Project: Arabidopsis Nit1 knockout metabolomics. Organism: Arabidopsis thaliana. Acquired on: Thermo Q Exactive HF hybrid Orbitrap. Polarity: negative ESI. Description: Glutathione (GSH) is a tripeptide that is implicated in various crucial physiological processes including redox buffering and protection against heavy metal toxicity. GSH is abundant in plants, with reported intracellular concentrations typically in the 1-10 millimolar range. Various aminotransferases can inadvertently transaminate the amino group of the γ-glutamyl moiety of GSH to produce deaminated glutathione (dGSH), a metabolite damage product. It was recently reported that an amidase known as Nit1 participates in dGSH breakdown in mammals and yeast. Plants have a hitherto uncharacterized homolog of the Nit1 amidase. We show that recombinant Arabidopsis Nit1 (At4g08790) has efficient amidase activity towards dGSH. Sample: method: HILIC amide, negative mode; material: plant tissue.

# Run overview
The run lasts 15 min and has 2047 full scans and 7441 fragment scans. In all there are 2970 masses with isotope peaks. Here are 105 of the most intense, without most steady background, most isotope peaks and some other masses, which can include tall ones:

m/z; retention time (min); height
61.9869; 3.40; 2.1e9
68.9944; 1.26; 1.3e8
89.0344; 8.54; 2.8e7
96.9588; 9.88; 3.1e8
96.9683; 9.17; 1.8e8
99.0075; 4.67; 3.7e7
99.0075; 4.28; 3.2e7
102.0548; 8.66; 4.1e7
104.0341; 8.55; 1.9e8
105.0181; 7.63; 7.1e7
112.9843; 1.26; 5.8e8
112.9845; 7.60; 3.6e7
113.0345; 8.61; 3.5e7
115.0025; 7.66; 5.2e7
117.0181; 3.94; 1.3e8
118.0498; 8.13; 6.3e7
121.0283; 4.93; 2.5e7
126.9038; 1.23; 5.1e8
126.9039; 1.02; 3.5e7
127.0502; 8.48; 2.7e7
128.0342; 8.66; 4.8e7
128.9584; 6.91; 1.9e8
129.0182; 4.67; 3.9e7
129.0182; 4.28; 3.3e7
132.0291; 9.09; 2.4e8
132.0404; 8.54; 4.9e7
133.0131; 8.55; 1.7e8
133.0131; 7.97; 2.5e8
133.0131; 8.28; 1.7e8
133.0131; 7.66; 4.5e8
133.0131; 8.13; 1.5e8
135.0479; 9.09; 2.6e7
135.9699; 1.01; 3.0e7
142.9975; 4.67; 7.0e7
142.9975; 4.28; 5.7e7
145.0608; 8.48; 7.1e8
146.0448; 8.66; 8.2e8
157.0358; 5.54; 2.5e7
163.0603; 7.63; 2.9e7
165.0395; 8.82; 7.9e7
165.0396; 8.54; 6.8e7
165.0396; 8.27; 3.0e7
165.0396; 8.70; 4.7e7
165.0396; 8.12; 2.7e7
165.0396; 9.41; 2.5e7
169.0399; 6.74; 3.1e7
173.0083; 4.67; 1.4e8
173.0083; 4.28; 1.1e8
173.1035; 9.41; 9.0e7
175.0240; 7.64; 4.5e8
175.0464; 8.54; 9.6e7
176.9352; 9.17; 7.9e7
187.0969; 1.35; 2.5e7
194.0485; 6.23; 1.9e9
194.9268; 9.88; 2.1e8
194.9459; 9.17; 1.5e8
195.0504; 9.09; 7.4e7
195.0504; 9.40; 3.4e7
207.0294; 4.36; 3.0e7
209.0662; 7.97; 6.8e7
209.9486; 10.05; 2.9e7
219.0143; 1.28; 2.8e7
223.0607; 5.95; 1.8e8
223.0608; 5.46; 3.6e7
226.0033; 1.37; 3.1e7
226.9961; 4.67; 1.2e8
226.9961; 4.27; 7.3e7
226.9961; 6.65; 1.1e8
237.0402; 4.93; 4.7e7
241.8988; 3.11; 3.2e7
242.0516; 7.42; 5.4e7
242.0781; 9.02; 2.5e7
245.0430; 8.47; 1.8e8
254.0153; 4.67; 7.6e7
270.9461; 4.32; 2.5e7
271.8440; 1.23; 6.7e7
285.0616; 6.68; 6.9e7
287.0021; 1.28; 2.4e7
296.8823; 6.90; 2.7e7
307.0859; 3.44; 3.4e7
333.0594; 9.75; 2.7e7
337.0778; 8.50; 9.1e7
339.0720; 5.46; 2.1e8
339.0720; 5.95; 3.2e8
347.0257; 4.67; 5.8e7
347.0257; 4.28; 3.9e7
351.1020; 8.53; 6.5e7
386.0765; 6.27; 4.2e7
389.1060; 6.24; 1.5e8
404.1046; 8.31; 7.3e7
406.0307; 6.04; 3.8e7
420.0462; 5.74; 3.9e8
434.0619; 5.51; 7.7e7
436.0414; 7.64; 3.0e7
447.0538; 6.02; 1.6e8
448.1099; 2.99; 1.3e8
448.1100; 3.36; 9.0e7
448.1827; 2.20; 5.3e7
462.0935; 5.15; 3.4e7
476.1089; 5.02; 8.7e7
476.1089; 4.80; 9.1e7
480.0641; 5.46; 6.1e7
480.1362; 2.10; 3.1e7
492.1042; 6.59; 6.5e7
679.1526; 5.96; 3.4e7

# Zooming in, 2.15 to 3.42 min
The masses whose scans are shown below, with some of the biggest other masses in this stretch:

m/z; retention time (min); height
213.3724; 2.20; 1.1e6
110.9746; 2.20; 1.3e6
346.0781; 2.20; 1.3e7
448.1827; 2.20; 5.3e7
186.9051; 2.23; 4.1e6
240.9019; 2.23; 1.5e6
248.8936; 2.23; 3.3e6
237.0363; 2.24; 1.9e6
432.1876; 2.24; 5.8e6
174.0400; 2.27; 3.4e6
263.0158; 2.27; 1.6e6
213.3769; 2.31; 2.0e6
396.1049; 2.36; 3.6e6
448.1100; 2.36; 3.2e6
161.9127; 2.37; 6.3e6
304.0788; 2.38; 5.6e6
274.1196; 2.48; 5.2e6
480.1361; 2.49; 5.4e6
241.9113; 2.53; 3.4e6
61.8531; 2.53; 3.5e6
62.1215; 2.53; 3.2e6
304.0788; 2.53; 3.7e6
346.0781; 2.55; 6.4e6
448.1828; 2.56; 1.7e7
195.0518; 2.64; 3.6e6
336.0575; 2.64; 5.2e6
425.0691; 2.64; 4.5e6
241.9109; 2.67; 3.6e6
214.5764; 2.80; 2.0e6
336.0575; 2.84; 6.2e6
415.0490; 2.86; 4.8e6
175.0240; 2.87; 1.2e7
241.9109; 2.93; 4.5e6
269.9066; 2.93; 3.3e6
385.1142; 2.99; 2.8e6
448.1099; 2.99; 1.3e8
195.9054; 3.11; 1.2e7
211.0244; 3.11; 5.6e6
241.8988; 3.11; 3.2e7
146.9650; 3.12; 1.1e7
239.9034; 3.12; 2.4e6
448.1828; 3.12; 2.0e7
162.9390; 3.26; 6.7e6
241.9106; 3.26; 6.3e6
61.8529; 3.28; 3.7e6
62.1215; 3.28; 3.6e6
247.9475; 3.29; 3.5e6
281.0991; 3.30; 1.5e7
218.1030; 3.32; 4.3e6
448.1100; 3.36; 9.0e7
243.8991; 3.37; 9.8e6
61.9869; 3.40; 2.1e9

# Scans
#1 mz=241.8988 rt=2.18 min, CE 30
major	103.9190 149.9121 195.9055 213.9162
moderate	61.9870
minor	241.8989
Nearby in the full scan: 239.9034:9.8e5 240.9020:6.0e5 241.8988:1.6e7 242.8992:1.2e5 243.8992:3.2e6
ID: Reads as inorganic or metal-containing ion. Estimated probability 0.80.

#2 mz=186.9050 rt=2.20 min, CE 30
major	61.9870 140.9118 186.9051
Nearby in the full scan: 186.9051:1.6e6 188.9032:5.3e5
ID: Reads as inorganic or metal-containing ion. Estimated probability 0.80.

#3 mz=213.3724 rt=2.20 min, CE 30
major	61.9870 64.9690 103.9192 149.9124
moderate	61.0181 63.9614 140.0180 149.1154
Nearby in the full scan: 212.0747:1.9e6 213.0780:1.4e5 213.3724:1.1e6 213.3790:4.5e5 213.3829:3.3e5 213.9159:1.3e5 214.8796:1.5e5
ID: Reads as inorganic or metal-containing ion. This scan alone may not settle the call. Estimated probability 0.78.

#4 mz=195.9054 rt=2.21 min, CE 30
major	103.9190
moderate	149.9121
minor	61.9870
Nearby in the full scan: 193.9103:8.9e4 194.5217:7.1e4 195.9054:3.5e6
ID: Reads as inorganic or metal-containing ion. Estimated probability 0.80.

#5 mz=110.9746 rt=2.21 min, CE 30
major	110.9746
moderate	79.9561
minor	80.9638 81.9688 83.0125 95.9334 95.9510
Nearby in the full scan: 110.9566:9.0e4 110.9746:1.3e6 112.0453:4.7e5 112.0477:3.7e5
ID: [M-H]- of CH4O4S, probably Methyl bisulfate, COS(=O)(=O)O. Estimated probability 0.78.
Ranked candidates for CH4O4S [M-H]-:
- Methyl bisulfate, COS(=O)(=O)O: 0.78
- something else: 0.22
Peak assignments:
- 80.9638 = HO3S- loss of CH2O
- 110.9746 = CH3O4S- precursor

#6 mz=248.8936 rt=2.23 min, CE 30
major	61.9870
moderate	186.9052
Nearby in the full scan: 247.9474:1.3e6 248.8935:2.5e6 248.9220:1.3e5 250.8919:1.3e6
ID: Reads as inorganic or metal-containing ion. Estimated probability 0.80.

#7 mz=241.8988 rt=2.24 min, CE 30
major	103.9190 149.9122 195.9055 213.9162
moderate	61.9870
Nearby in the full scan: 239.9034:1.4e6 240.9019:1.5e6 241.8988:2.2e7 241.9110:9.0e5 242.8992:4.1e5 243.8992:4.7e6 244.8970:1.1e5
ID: Reads as inorganic or metal-containing ion. Estimated probability 0.80.

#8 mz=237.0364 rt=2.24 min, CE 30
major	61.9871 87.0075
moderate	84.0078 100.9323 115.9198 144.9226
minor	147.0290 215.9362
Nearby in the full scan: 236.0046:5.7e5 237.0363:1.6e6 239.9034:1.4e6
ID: The ion is C6H9N2O8-. Estimated probability 0.96.
Peak assignments:
- 84.0078 = C3H2NO2-
- 87.0075 = C3H3O3-
- 147.0290 = C5H7O5- loss of CH2N2O3

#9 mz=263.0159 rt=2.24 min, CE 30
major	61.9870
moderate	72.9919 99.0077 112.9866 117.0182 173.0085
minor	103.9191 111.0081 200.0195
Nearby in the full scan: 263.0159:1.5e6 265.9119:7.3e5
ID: Ion formula probably C7H7N2O9-. Estimated probability 0.70.
Peak assignments:
- 72.9919 = C2HO3-
- 99.0077 = C4H3O3-
- 111.0081 = C5H3O3-
- 112.9866 = C4HO4-
- 117.0182 = C4H5O4-
- 173.0085 = C6H5O6- loss of CH2N2O3

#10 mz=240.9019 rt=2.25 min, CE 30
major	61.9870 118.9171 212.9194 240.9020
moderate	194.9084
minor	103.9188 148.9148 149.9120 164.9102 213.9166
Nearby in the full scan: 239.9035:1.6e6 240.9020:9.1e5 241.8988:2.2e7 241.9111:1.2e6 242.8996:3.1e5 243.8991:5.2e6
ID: Reads as inorganic or metal-containing ion. Estimated probability 0.80.

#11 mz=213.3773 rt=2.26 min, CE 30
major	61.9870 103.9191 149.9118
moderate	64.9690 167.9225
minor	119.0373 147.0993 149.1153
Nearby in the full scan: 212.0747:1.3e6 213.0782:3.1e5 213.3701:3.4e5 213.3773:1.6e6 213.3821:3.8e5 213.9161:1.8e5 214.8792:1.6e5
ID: Reads as inorganic or metal-containing ion. Estimated probability 0.80.

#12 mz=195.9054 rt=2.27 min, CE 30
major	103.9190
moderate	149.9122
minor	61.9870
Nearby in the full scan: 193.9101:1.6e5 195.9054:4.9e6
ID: Reads as inorganic or metal-containing ion. Estimated probability 0.80.

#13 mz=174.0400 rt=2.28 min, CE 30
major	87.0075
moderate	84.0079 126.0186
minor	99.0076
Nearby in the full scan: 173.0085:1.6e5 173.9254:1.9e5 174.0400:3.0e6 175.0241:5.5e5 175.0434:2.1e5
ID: Ion formula probably C6H8NO5-. Estimated probability 0.67.
Peak assignments:
- 84.0079 = C3H2NO2- loss of C3H6O3
- 87.0075 = C3H3O3- loss of C3H5NO2
- 99.0076 = C4H3O3- loss of C2H5NO2
- 126.0186 = C5H4NO3- loss of CH4O2

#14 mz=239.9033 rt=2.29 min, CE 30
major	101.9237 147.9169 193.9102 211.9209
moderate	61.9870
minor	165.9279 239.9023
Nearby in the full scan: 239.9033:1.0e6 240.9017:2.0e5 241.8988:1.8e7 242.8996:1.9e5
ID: Reads as inorganic or metal-containing ion. Estimated probability 0.80.

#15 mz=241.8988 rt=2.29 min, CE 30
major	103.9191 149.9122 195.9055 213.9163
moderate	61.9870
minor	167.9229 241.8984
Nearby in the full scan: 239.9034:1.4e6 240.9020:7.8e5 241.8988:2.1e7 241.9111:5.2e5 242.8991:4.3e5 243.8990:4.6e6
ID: Reads as inorganic or metal-containing ion. Estimated probability 0.80.

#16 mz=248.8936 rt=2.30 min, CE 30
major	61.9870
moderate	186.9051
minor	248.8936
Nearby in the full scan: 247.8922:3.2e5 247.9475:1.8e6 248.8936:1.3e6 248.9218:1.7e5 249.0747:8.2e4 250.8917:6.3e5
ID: Reads as inorganic or metal-containing ion. Estimated probability 0.80.

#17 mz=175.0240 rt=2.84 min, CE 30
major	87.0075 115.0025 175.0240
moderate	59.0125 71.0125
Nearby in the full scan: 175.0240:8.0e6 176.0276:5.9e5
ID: [M-H]-, C6H8O6, O=C1OC(C(O)CO)C(O)=C1O, Ascorbic acid [level 2] Could also be OCC(O)c1oc(O)c(O)c1O.
Peak assignments:
- 59.0125 = C2H3O2-
- 71.0125 = C3H3O2-
- 87.0075 = C3H3O3- loss of C3H4O3
- 115.0025 = C4H3O4- loss of C2H4O2
- 175.0240 = C6H7O6- precursor

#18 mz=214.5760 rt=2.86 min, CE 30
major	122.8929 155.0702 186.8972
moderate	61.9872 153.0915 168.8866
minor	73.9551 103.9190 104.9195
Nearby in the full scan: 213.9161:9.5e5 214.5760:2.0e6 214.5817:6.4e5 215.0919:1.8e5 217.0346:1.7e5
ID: Reads as inorganic or metal-containing ion. Estimated probability 0.80.

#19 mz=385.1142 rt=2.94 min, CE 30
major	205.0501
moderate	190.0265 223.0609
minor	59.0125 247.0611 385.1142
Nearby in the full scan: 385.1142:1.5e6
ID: Ion C17H21O10-, likely [M-H]- of C17H22O10; structure open. Estimated probability 1.00.
Ranked candidates for C17H22O10 [M-H]-:
- Sinapoylhexoside, COc1cc(C=CC(=O)OC2OC(CO)C(O)C(O)C2O)cc(OC)c1O: 0.22
- COc1cc(C=CC(=O)OC2C(O)OC(CO)C(O)C2O)cc(OC)c1O (in silico): 0.12
- COc1cc(C=CC(=O)OC2C(O)C(O)OC(CO)C2O)cc(OC)c1O: 0.04
- COc1cc(C=CC(=O)OCC2OC(O)C(O)C(O)C2O)cc(OC)c1O: 0.03
- something else: 0.59
Peak assignments:
- 59.0125 = C2H3O2-
- 205.0501 = C11H9O4-
- 223.0609 = C11H11O5-
- 247.0611 = C13H11O5-
- 385.1142 = C17H21O10- precursor

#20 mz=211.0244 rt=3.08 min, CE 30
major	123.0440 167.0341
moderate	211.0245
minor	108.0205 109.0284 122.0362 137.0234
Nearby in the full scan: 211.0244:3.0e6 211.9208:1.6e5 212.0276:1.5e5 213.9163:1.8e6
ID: Ion C9H7O6-, likely [M-H]- of C9H8O6; structure open. Estimated probability 0.98. Likely class: Benzene and substituted derivatives.
Ranked candidates for C9H8O6 [M-H]-:
- 4-(carboxymethyl)-2,5-dihydroxybenzoic acid, O=C(O)Cc1cc(O)c(C(=O)O)cc1O: 0.35
- O=C(O)C(C(=O)O)c1ccc(O)c(O)c1 (in silico): 0.06
- 2-(carboxymethyl)-4,5-dihydroxybenzoic acid, O=C(O)Cc1cc(O)c(O)cc1C(=O)O: 0.05
- something else: 0.54
Peak assignments:
- 109.0284 = C6H5O2-
- 123.0440 = C7H7O2- loss of C2O4
- 137.0234 = C7H5O3- loss of C2H2O3
- 167.0341 = C8H7O4- loss of CO2
- 211.0245 = C9H7O6- precursor

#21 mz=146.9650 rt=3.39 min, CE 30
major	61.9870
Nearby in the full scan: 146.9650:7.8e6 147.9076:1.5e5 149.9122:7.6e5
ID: Reads as inorganic or metal-containing ion. This scan alone may not settle the call. Estimated probability 0.78.

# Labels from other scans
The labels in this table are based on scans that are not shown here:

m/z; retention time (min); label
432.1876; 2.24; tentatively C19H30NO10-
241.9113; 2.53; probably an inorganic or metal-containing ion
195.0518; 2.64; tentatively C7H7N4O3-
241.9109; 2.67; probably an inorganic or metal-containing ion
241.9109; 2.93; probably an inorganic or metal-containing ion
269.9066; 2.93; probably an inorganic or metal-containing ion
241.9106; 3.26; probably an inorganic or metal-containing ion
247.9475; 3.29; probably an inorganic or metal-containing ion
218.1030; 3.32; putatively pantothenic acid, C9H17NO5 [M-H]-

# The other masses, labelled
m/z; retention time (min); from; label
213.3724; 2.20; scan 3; probably an inorganic or metal-containing ion
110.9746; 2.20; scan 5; likely Methyl bisulfate, CH4O4S [M-H]-
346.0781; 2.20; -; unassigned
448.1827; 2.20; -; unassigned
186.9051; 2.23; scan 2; probably an inorganic or metal-containing ion
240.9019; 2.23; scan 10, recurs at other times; probably an inorganic or metal-containing ion (perhaps background, or a peak's tail)
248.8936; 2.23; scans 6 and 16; probably an inorganic or metal-containing ion
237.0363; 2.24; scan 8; C6H9N2O8-
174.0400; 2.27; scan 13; tentatively C6H8NO5-
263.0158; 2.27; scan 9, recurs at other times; tentatively C7H7N2O9- (perhaps background, or a peak's tail)
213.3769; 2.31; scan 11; probably an inorganic or metal-containing ion
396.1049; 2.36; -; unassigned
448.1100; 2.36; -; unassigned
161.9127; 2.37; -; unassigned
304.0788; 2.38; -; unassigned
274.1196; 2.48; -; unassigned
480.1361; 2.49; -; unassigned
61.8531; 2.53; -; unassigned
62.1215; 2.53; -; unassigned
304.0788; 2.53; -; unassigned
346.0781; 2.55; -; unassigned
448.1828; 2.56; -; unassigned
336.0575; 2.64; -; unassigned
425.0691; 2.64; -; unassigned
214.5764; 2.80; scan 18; probably an inorganic or metal-containing ion
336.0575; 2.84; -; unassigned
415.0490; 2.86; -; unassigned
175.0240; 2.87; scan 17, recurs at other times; putatively Ascorbic acid or an isomer, C6H8O6 [M-H]- (perhaps background, or a peak's tail)
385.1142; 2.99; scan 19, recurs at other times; probably C17H22O10 [M-H]- (perhaps background, or a peak's tail)
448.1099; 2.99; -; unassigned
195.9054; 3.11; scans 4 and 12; probably an inorganic or metal-containing ion
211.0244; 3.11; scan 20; probably C9H8O6 [M-H]-
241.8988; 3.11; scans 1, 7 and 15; probably an inorganic or metal-containing ion
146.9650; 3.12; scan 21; probably an inorganic or metal-containing ion
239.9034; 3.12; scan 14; probably an inorganic or metal-containing ion
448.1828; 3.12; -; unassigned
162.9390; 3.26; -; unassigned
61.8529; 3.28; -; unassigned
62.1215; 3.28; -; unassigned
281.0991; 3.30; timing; probably [M+NO3]- of the molecule that gives 218.1030 (putatively pantothenic acid)
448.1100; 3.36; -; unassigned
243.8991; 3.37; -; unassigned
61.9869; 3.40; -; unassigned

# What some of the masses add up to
- At 3.32 min, 2 masses probably come from one molecule, putatively pantothenic acid (C9H17NO5): 218.1030 [M-H]- and 281.0991 [M+NO3]-.